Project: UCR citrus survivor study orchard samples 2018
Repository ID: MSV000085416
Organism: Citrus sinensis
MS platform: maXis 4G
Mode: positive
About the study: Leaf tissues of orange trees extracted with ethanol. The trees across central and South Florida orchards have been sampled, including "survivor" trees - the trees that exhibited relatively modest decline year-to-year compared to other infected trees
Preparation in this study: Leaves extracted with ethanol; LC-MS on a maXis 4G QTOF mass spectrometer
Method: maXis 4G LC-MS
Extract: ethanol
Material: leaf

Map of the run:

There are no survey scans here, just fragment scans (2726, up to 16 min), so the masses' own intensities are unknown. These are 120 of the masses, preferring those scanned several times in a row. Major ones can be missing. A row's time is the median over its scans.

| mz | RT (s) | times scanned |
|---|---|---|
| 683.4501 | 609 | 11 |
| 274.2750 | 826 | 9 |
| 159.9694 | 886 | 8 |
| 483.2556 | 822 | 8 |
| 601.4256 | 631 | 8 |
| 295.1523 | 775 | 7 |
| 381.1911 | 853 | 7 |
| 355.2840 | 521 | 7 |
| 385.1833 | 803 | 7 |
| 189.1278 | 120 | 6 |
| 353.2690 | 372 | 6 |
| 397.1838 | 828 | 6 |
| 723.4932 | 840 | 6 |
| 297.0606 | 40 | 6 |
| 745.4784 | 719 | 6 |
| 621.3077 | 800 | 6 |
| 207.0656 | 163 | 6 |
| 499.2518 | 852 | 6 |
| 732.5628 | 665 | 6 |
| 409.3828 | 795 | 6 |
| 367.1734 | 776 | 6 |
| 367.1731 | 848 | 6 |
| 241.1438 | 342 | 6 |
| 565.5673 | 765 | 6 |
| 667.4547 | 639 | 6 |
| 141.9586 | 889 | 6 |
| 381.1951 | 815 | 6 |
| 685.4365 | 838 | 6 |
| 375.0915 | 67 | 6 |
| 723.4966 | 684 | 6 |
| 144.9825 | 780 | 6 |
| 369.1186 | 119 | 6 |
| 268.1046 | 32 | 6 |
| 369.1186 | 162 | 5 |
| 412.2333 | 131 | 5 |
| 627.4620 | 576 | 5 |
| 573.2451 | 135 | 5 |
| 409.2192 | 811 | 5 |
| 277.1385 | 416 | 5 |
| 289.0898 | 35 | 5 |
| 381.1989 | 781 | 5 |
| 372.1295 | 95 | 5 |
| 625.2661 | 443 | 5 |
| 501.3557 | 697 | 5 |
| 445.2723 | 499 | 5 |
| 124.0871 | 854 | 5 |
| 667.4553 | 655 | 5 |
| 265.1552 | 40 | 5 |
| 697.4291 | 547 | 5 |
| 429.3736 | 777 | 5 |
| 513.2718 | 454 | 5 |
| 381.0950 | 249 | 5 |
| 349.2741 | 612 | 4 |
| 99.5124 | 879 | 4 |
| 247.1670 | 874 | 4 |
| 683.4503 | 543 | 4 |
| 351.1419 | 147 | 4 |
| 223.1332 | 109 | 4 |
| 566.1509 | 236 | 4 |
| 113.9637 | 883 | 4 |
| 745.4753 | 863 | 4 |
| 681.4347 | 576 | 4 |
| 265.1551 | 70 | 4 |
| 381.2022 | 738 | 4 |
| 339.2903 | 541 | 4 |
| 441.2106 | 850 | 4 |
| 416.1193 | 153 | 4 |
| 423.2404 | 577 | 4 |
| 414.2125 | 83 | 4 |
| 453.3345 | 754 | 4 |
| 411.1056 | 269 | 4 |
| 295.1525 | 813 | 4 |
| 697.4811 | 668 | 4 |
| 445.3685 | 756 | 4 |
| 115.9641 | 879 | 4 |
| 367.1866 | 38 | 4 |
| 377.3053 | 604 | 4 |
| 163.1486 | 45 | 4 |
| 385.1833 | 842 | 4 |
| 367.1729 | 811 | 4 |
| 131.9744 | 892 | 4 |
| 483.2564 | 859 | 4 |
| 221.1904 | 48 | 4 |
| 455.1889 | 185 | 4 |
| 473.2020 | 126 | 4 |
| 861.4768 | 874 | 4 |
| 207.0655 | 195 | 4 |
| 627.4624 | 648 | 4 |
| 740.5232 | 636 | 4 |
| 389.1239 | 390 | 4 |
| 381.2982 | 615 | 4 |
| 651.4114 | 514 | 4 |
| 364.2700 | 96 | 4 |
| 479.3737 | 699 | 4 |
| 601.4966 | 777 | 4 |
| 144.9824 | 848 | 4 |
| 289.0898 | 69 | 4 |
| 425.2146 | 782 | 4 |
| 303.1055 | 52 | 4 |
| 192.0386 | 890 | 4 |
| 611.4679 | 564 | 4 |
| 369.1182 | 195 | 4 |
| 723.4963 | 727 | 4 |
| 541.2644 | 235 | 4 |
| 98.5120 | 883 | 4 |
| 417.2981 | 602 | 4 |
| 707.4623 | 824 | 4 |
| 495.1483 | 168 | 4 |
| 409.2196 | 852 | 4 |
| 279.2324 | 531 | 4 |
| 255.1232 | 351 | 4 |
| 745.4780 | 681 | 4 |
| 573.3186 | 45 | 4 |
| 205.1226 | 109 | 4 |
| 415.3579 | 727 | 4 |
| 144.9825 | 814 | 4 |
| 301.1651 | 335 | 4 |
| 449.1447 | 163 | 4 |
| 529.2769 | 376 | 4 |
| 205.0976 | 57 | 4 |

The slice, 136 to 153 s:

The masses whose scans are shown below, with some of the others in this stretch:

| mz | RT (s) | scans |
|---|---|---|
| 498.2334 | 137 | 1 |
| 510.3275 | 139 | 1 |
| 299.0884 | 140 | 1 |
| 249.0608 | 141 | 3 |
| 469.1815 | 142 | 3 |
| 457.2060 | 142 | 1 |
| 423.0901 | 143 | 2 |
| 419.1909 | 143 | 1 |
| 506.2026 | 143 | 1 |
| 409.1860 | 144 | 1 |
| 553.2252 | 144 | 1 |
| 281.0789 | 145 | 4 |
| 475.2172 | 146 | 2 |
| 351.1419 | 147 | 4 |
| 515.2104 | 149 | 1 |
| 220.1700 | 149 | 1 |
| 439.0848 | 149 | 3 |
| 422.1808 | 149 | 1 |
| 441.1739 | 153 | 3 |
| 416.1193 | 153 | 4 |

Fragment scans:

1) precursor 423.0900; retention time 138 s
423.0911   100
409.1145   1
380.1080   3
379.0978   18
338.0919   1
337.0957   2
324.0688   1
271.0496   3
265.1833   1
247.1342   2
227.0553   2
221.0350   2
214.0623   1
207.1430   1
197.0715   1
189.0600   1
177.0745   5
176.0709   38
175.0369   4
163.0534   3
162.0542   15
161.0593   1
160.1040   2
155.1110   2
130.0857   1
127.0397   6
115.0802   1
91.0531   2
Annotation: The ion is C17H20NaO11+. A better scan would help confirm this.

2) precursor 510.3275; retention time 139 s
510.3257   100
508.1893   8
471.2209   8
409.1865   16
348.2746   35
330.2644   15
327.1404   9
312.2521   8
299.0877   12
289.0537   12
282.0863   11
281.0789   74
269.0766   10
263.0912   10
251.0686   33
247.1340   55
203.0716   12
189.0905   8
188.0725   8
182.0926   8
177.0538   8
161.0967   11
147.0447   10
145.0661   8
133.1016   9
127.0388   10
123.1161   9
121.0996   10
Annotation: Best ion formula, uncertain: C24H48NO10+. A better scan would help confirm this.

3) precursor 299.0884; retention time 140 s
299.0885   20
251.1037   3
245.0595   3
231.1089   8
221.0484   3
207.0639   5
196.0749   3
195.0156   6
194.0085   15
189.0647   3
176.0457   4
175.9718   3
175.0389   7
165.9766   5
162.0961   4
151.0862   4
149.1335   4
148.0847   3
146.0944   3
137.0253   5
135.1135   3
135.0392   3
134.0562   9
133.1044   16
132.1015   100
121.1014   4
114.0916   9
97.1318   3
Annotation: Best ion formula, uncertain: C15H16NaO5+. A better scan would help confirm this. Much of the strong signal is not assigned to this ion.

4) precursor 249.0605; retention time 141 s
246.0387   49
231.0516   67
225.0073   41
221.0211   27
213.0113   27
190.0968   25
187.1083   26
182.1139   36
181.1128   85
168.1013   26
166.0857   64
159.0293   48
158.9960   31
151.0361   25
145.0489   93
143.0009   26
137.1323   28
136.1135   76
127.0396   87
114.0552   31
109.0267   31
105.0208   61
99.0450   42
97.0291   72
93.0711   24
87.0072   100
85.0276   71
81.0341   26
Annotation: Neutral losses: C6H10O5 to 87.0072. Small ions: 159.0293 C6H7O5+, 127.0396 C6H7O3+, 114.0552 C5H8NO2+, 97.0291 C5H5O2+, 87.0072 C3H3O3+, 81.0341 C5H5O+.

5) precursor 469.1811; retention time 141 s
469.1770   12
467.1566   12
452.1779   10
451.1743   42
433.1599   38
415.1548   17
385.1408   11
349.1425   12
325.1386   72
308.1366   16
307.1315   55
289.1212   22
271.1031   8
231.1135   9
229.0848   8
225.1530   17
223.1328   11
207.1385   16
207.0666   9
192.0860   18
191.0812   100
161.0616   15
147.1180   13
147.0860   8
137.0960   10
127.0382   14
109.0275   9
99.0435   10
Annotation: Neutral losses: 2 H2O to 433.1599. Small ions: 137.0960 C9H13O+.

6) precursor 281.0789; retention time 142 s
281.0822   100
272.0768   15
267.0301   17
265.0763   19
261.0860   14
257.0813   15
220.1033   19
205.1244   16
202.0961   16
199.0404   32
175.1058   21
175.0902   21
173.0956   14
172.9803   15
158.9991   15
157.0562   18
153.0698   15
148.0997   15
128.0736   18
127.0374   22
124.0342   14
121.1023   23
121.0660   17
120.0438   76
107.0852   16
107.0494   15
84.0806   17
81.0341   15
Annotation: Small ions: 107.0852 C8H11+, 107.0494 C7H7O+, 84.0806 C5H10N+, 81.0341 C5H5O+. Often a marker: 84.0806 (lysine or pipecolate immonium); isomers are possible.

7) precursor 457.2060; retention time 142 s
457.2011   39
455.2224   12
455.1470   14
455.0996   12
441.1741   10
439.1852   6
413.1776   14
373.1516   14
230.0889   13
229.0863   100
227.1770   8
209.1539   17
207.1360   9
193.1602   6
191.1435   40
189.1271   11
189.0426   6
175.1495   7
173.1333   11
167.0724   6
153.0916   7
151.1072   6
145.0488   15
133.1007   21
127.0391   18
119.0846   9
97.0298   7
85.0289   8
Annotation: Neutral losses: C12H20O10 to 133.1007. Small ions: 173.1333 C13H17+, 153.0916 C9H13O2+, 127.0391 C6H7O3+, 85.0289 C4H5O2+.

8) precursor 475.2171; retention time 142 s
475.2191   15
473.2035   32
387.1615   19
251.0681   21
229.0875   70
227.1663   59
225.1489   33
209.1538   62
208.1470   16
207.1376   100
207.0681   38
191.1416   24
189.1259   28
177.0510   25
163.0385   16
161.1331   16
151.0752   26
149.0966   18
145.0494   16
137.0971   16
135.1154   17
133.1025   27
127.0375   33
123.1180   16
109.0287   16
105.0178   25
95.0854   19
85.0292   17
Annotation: Best ion formula, uncertain: C22H35O11+. A better scan would help confirm this.

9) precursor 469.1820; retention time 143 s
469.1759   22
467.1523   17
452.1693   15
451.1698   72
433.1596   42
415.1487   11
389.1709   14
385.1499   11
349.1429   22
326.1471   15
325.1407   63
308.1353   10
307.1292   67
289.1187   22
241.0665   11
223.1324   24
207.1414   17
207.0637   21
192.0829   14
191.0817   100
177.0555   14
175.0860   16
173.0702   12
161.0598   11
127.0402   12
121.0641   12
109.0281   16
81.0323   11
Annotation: Neutral losses: 2 H2O to 433.1596, C6H10O5 to 307.1292, C6H12O6 to 289.1187.

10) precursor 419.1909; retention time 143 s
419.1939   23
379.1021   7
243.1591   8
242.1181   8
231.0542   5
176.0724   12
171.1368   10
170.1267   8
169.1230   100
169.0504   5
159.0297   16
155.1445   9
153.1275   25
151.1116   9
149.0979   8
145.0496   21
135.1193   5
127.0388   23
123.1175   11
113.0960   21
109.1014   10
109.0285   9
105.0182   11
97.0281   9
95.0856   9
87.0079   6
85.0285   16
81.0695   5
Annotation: Best ion formula, uncertain: C19H31O10+. A better scan would help confirm this.
Annotated peaks: 81.0695 C6H9+ | 85.0285 C4H5O2+ | 87.0079 C3H3O3+ | 95.0856 C7H11+ | 97.0281 C5H5O2+ | 105.0182 C3H5O4+ | 109.0285 C6H5O2+ | 109.1014 C8H13+ | 113.0960 C7H13O+ | 123.1175 C9H15+ | 127.0388 C6H7O3+ | 145.0496 C6H9O4+ | 151.1116 C10H15O+ | 153.1275 C10H17O+ | 159.0297 C6H7O5+ | 169.0504 C8H9O4+ | 169.1230 C10H17O2+ | 243.1591 C13H23O4+

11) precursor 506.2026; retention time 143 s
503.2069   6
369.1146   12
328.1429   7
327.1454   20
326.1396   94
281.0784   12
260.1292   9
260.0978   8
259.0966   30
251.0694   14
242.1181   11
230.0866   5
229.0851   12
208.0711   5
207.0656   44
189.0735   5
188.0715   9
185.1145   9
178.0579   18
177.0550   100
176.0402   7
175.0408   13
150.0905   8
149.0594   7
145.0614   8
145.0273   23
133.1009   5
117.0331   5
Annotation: Best ion formula, uncertain: C25H32NO10+.
Annotated peaks: 117.0331 C8H5O+ | 133.1009 C10H13+ | 149.0594 C9H9O2+ | 150.0905 C9H12NO+ | 177.0550 C10H9O3+ | 188.0715 C11H10NO2+ | 207.0656 C11H11O4+ | 242.1181 C15H16NO2+ | 259.0966 C15H15O4+ | 260.1292 C15H18NO3+ | 326.1396 C19H20NO4+

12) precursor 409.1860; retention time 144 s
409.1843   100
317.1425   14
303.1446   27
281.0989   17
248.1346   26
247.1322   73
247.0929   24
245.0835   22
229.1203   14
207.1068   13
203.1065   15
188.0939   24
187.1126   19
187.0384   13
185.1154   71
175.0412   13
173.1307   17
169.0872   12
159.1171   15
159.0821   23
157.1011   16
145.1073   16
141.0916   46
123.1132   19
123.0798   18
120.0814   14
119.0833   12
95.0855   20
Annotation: Neutral losses: C6H10O5 to 247.1322. Small ions: 159.1171 C12H15+, 157.1011 C12H13+, 141.0916 C8H13O2+, 120.0814 C8H10N+, 95.0855 C7H11+. Often a marker: 120.0814 (phenylalanine immonium); isomers are possible.

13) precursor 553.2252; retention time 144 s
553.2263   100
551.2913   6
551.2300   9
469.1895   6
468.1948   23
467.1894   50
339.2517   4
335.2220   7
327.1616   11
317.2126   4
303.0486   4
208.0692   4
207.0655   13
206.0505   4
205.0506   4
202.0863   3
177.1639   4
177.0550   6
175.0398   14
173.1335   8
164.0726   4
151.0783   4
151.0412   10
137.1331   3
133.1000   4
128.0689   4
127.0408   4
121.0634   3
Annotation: Best ion formula, uncertain: C25H38NaO12+.
Annotated peaks: 121.0634 C6H10NaO+ | 137.1331 C10H17+ | 173.1335 C13H17+ | 175.0398 C10H7O3+ | 177.0550 C10H9O3+ | 177.1639 C13H21+ | 205.0506 C11H9O4+ | 207.0655 C11H11O4+ | 303.0486 C13H12NaO7+ | 317.2126 C20H29O3+ | 335.2220 C20H31O4+ | 467.1894 C21H32NaO10+ | 553.2263 C25H38NaO12+ (precursor)

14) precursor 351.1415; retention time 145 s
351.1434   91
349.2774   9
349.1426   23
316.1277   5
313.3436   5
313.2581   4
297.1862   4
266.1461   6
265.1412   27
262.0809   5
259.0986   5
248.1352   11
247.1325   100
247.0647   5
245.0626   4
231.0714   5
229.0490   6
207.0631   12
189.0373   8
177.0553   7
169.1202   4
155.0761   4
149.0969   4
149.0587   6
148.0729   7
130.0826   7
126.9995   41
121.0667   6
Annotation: Best ion formula, uncertain: C16H24NaO7+.
Annotated peaks: 126.9995 C3H4NaO4+ | 149.0969 C10H13O+ | 169.1202 C8H18NaO2+ | 177.0553 C10H9O3+ | 189.0373 C5H10NaO6+ | 207.0631 C9H12NaO4+ | 245.0626 C8H14NaO7+ | 247.1325 C15H19O3+ | 265.1412 C13H22NaO4+ | 351.1434 C16H24NaO7+ (precursor)

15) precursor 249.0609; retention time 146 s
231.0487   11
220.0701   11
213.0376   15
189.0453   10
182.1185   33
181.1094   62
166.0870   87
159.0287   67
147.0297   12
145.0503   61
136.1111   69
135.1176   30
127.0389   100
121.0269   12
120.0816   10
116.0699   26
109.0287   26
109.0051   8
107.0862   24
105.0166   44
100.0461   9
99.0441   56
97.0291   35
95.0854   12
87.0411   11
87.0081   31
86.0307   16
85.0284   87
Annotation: Best ion formula, uncertain: C9H13O8+.
Annotated peaks: 85.0284 C4H5O2+ | 87.0081 C3H3O3+ | 97.0291 C5H5O2+ | 99.0441 C5H7O2+ | 109.0287 C6H5O2+ | 127.0389 C6H7O3+ | 145.0503 C6H9O4+ | 147.0297 C5H7O5+ | 159.0287 C6H7O5+
Candidates for C9H14O9 [M+H-H2O]+, with the chance of each: O=C(O)CC(=O)OCC1OC(O)C(O)C(O)C1O 0.38 | not listed 0.62

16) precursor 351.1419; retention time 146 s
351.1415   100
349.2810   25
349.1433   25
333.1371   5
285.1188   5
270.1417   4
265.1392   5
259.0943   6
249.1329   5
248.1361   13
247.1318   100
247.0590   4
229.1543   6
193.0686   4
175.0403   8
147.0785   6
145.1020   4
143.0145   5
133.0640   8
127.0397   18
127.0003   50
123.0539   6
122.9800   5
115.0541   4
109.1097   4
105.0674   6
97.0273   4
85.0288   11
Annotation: Best ion formula, uncertain: C16H24NaO7+.

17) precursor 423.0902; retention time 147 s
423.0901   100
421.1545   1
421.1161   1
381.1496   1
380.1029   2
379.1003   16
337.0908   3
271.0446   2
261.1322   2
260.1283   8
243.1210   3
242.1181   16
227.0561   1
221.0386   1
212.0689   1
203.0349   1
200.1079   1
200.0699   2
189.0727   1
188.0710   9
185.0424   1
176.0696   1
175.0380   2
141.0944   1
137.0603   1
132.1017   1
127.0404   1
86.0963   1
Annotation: The ion is C17H20NaO11+. A better scan would help confirm this.

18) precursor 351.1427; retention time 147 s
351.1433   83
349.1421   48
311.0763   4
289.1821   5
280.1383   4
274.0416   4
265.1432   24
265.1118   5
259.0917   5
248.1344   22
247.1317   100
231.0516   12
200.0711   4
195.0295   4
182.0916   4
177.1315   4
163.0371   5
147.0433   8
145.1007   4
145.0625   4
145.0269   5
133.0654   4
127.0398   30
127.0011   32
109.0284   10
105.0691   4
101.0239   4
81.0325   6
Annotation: Best ion formula, uncertain: C16H24NaO7+. A better scan would help confirm this.
Annotated peaks: 105.0691 C8H9+ | 109.0284 C6H5O2+ | 127.0011 C3H4NaO4+ | 127.0398 C6H7O3+ | 145.0269 C7H6NaO2+ | 145.0625 C8H10NaO+ | 147.0433 C9H7O2+ | 163.0371 C7H8NaO3+ | 195.0295 C9H7O5+ | 247.1317 C13H20NaO3+ | 265.1432 C15H21O4+ | 351.1433 C16H24NaO7+ (precursor)
Candidates for C16H24O7 [M+Na]+, with the chance of each: Rhododendrin, CC(CCc1ccc(O)cc1)OC1OC(CO)C(O)C(O)C1O 0.08 | Cc1cc(O)c(C(C)C)cc1OC1OC(CO)C(O)C(O)C1O 0.04 | not listed 0.88

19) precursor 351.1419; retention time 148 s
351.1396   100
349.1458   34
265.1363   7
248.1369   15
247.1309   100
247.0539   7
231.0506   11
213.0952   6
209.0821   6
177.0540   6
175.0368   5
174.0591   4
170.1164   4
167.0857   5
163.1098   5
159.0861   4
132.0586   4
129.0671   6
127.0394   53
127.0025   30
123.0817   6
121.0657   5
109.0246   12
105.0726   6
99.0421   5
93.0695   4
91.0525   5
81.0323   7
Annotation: Small ions: 127.0394 C6H7O3+, 127.0025 C5H3O4+.

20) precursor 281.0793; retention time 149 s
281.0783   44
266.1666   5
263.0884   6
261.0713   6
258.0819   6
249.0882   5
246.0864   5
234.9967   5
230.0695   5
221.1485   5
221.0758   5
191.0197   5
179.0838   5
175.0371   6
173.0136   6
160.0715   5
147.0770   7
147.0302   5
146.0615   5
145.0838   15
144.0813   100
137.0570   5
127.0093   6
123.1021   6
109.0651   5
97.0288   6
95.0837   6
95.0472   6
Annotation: Best ion formula, uncertain: C15H14NaO4+. A better scan would help confirm this.

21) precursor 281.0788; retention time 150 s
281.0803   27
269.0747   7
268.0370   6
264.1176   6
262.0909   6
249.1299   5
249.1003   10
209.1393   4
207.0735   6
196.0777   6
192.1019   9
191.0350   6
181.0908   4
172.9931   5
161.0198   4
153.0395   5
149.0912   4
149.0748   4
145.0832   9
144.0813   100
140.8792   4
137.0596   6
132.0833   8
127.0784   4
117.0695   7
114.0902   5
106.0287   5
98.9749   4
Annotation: Best ion formula, uncertain: C15H14NaO4+. A better scan would help confirm this. Much of the strong signal is not assigned to this ion.

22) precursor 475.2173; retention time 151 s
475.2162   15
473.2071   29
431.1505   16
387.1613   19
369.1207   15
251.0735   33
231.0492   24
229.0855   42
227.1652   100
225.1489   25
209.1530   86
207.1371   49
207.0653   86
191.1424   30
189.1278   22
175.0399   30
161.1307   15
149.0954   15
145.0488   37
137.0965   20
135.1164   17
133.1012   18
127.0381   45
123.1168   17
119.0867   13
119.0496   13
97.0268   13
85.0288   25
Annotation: Likely formula C22H34O11 ([M+H]+, ion C22H35O11+).
Annotated peaks: 85.0288 C4H5O2+ | 119.0496 C8H7O+ | 123.1168 C9H15+ | 133.1012 C10H13+ | 135.1164 C10H15+ | 137.0965 C9H13O+ | 145.0488 C6H9O4+ | 149.0954 C10H13O+ | 175.0399 C10H7O3+ | 189.1278 C13H17O+ | 191.1424 C13H19O+ | 207.0653 C11H11O4+ | 209.1530 C13H21O2+ | 225.1489 C13H21O3+ | 227.1652 C13H23O3+ | 229.0855 C14H13O3+ | 475.2162 C22H35O11+ (precursor)

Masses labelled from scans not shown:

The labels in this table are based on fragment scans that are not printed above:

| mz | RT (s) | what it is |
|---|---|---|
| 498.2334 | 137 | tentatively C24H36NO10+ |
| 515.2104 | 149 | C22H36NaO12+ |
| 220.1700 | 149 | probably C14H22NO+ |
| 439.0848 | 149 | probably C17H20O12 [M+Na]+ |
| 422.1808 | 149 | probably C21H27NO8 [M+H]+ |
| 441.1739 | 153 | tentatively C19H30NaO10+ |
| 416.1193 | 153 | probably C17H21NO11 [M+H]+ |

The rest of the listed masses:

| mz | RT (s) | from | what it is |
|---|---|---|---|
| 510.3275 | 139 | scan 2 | tentatively C24H48NO10+ |
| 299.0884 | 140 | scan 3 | tentatively C15H16NaO5+ (the spectrum may be mixed) |
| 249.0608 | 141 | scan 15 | tentatively C9H13O8+ |
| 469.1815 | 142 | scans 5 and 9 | unknown |
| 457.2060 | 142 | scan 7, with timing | probably [M+H-H2O]+ of the molecule that gives 475.2172 (C22H34O11) |
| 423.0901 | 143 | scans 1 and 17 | probably C17H20NaO11+ |
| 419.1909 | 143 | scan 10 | tentatively C19H31O10+ |
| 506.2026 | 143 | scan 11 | tentatively C25H32NO10+ |
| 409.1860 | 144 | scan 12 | unknown |
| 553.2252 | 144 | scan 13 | tentatively C25H38NaO12+ |
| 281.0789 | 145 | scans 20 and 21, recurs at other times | tentatively C15H14NaO4+ (perhaps background, or a peak's tail) |
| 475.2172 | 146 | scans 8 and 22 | probably C22H34O11 [M+H]+ |
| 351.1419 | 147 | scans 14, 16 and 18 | tentatively C16H24NaO7+ |

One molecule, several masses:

- At 146 s, 2 masses probably come from one molecule, C22H34O11: 475.2172 [M+H]+ and 457.2060 [M+H-H2O]+.